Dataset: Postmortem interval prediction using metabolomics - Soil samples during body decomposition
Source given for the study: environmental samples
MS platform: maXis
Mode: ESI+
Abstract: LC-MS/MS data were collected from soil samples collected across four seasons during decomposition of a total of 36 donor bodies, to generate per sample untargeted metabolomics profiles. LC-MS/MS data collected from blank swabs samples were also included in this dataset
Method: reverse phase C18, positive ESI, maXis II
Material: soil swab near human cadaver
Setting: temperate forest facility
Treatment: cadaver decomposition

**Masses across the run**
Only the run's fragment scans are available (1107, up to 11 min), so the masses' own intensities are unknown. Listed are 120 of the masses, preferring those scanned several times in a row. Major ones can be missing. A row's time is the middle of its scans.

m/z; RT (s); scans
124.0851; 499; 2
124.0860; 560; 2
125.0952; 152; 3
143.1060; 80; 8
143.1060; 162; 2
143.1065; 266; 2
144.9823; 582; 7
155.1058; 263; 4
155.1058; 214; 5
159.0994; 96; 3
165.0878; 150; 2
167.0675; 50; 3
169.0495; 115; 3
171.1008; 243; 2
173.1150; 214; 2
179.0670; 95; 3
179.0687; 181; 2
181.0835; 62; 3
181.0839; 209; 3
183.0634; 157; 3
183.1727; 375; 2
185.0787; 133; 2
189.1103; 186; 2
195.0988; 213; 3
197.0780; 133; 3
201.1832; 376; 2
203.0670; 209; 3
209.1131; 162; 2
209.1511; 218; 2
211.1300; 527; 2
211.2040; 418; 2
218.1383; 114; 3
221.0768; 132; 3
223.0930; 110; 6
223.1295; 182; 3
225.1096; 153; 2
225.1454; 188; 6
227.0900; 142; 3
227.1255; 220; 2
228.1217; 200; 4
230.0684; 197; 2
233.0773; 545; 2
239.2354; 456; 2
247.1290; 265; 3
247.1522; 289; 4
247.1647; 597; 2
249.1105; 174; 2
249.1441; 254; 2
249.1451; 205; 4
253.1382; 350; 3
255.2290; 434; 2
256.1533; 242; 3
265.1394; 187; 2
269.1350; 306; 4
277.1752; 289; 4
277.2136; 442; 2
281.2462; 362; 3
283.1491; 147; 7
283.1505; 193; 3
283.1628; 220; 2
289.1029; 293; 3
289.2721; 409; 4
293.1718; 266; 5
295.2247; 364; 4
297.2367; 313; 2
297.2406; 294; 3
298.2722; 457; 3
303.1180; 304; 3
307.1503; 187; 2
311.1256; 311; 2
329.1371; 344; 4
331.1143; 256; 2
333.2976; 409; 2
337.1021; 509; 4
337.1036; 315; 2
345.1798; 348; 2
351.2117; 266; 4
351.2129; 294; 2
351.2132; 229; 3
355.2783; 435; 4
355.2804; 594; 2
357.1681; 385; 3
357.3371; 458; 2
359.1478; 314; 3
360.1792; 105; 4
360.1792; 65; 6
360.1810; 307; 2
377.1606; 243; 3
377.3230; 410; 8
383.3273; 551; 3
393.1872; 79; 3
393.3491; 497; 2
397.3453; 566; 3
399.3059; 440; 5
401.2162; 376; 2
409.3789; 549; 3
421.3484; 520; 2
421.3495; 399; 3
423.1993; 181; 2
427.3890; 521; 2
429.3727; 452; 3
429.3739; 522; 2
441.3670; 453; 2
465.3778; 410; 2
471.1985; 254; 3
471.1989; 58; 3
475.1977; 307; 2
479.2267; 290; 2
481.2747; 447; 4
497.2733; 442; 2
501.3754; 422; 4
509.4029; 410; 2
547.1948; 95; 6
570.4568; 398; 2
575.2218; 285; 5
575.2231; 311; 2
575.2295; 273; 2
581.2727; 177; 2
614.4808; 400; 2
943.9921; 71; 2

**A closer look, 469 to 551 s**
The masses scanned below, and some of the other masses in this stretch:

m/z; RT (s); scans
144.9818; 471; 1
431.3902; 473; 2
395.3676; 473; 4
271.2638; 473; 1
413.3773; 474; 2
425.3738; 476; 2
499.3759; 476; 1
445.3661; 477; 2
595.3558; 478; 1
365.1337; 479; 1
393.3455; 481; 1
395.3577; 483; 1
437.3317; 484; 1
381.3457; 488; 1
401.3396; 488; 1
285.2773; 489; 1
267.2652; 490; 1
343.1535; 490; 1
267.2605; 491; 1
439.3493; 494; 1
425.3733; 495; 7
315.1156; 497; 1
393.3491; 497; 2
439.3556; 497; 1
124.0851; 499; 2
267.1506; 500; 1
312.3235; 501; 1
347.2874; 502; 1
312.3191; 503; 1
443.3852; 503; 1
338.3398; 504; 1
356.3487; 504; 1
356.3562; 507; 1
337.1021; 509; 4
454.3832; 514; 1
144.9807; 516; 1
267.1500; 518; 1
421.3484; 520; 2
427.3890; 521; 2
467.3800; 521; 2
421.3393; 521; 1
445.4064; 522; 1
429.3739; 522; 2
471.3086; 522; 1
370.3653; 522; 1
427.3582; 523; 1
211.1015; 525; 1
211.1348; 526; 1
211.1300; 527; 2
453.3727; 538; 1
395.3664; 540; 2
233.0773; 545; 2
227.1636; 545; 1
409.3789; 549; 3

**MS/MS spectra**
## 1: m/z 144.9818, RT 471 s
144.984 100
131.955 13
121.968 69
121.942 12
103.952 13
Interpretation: Ion formula C5H2N2NaS+; adduct and structure open. A better scan would help confirm this.

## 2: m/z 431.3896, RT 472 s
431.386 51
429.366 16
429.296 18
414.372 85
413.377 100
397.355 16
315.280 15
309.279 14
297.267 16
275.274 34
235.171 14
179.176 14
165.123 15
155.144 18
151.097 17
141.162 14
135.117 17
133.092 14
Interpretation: Tentative composition C29H51O2+. A better scan would help confirm this. Much of the strong signal is not assigned to this ion.

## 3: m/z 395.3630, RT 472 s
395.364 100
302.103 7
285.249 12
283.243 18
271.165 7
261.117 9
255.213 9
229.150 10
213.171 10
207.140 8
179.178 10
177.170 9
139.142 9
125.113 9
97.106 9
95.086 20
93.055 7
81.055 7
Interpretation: Tentative composition C29H47+. This ion alone may not settle the call.

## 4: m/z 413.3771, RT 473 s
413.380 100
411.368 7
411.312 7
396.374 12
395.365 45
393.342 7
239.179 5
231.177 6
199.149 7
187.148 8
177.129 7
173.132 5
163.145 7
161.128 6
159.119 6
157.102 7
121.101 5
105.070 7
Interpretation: Tentative composition C29H49O+. Confidence 0.84.
Fragment ions:
413.380 = C29H49O+ precursor
395.365 = C29H47+ (loss of H2O)
231.177 = C16H23O+
199.149 = C15H19+
187.148 = C14H19+
177.129 = C12H17O+
173.132 = C13H17+
157.102 = C12H13+
121.101 = C9H13+
105.070 = C8H9+
Structure candidates for C29H48O [M+H]+, most likely first:
4,4-dimethyl-8,14-cholestadien-3beta-ol, CC(C)CCCC(C)C1CC=C2C3=C(CCC21C)C1(C)CCC(O)C(C)(C)C1CC3: 14%
C=C1C(=CC=C2CCCC3(C)C2CCC3C(C)CCCC(C)CC)CC(C)CC1O: 6%
none of these: 80%

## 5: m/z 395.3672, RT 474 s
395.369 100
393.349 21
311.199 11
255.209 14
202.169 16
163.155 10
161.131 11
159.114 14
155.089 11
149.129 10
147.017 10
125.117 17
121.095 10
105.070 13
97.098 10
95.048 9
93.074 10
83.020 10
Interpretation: Tentative composition C29H47+. This ion alone may not settle the call.

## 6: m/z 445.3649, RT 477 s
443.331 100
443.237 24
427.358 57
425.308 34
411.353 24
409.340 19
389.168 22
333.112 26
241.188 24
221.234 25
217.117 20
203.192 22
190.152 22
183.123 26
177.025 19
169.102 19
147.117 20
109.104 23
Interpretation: Tentative composition C29H49O3+. A better scan would help confirm this.

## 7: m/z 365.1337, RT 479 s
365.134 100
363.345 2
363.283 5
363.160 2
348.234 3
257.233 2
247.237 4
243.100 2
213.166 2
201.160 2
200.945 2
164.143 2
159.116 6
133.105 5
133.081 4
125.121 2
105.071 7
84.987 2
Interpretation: Tentative composition C20H22NaO5+. This ion alone may not settle the call.

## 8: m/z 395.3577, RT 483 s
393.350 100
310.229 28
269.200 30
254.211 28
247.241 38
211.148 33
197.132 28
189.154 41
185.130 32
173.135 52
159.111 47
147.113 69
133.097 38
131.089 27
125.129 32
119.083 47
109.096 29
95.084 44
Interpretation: No confident match or formula.

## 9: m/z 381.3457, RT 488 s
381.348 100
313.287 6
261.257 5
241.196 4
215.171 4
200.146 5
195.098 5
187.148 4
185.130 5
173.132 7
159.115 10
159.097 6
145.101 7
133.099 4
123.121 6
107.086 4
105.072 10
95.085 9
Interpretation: Tentative composition C28H45+. A better scan would help confirm this.

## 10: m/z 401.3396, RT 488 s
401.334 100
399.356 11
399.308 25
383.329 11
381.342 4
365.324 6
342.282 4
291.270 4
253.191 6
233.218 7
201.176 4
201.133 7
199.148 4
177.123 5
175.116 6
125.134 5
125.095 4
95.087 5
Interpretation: Neutral losses: H2O to 383.329. Low-mass fragments fit 125.134 C9H17+, 95.087 C7H11+.

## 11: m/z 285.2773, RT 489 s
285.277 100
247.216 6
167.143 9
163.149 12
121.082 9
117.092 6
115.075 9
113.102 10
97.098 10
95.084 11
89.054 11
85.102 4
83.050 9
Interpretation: Tentative composition C18H37O2+. A better scan would help confirm this.

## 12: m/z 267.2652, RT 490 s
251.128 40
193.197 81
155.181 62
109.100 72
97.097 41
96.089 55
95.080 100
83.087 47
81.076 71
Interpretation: Tentative composition C18H35O+. A better scan would help confirm this.

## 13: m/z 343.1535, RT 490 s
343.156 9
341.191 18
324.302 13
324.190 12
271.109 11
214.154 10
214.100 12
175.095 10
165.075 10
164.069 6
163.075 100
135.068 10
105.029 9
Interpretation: Tentative composition C20H23O5+. Confidence 0.64.
Fragment ions:
343.156 = C20H23O5+ precursor
271.109 = C20H15O+
175.095 = C8H15O4+
165.075 = C6H13O5+
163.075 = C10H11O2+
Structure candidates for C20H22O5 [M+H]+, most likely first:
Di(propylene glycol) dibenzoate, CC(COCC(C)OC(=O)c1ccccc1)OC(=O)c1ccccc1: 43%
none of these: 57%

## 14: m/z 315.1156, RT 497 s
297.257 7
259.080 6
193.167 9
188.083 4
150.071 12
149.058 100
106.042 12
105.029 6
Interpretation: Tentative composition C16H20NaO5+. A better scan would help confirm this. Confidence 0.72.
Structure candidates for C16H20O5 [M+Na]+, most likely first:
2-[2-(2-prop-2-ynoxyethoxy)ethoxy]ethyl benzoate, C#CCOCCOCCOCCOC(=O)c1ccccc1: 29%
none of these: 71%

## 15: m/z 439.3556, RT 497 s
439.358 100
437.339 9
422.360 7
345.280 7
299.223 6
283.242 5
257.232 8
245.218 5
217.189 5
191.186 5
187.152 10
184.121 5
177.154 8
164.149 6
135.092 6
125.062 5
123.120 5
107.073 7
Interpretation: Tentative composition C30H47O2+. A better scan would help confirm this.

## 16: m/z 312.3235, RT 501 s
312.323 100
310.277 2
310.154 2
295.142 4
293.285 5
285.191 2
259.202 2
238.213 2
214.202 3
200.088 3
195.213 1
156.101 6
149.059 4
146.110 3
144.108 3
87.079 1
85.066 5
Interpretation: Tentative composition C20H42NO+. A better scan would help confirm this.

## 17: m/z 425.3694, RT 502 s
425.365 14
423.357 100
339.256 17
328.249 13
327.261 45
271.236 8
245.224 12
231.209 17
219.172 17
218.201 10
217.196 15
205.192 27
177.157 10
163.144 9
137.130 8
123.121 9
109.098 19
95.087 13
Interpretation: Low-mass fragments fit 95.087 C7H11+. Candidate ion formulas, none certain: C25H49N2O3+ 0.14.

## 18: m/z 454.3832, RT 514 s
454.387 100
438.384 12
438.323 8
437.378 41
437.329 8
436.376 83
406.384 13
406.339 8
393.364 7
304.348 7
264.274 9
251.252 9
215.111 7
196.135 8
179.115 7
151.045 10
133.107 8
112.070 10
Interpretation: Tentative composition C27H52NO4+. A better scan would help confirm this.

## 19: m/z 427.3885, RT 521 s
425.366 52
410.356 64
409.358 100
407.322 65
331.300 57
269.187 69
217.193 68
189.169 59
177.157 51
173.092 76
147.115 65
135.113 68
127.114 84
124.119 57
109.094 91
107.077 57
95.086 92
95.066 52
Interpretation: Tentative composition C30H51O+. A better scan would help confirm this. Much of the strong signal is not assigned to this ion.

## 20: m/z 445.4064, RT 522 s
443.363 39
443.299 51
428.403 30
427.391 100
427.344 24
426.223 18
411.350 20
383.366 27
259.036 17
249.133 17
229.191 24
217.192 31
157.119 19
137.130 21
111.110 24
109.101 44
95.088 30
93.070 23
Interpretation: Tentative composition C30H53O2+. A better scan would help confirm this. Much of the strong signal is not assigned to this ion.

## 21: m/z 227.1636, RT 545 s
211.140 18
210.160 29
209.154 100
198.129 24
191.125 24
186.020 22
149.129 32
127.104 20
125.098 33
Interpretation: Likely formula C13H22O3 ([M+H]+, ion C13H23O3+).

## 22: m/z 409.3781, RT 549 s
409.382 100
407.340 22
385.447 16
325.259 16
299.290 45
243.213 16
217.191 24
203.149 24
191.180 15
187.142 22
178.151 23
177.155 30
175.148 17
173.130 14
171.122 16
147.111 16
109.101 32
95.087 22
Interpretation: Low-mass fragments fit 147.111 C6H15N2O2+, 95.087 C7H11+.

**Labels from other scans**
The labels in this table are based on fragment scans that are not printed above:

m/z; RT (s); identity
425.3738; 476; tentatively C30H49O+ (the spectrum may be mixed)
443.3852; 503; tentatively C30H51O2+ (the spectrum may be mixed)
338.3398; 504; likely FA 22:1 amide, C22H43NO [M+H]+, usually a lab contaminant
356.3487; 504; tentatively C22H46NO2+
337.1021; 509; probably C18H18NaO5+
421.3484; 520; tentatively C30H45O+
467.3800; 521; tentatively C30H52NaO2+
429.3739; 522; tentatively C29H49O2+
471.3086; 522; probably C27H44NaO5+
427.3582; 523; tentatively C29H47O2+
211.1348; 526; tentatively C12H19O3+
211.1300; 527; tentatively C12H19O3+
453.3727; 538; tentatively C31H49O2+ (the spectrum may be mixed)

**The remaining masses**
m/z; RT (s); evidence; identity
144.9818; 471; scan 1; probably C5H2N2NaS+
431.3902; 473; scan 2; tentatively C29H51O2+ (the spectrum may be mixed)
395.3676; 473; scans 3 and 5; tentatively C29H47+
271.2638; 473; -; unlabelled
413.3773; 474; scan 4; tentatively C29H49O+
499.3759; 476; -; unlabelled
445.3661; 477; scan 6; tentatively C29H49O3+
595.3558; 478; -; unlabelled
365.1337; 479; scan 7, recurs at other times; tentatively C20H22NaO5+ (perhaps background, or a peak's tail)
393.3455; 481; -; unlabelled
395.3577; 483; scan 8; unlabelled
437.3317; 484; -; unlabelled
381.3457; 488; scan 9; tentatively C28H45+
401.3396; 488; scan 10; unlabelled
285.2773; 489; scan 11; tentatively C18H37O2+
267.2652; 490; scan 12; tentatively C18H35O+
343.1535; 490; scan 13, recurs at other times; tentatively C20H23O5+ (perhaps background, or a peak's tail)
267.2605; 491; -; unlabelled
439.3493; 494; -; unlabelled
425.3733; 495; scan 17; unlabelled
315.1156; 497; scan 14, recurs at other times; tentatively C16H20NaO5+ (perhaps background, or a peak's tail)
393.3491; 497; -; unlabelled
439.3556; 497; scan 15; tentatively C30H47O2+
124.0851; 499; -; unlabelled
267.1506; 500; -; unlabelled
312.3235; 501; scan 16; tentatively C20H42NO+
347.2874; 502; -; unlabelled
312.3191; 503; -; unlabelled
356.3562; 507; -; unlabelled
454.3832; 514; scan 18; tentatively C27H52NO4+
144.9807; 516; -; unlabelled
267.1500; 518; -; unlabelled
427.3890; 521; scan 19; tentatively C30H51O+ (the spectrum may be mixed)
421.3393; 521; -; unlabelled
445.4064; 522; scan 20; tentatively C30H53O2+ (the spectrum may be mixed)
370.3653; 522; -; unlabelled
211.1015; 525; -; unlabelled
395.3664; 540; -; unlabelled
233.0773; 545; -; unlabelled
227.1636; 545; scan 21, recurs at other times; probably C13H22O3 [M+H]+ (perhaps background, or a peak's tail)
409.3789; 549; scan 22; unlabelled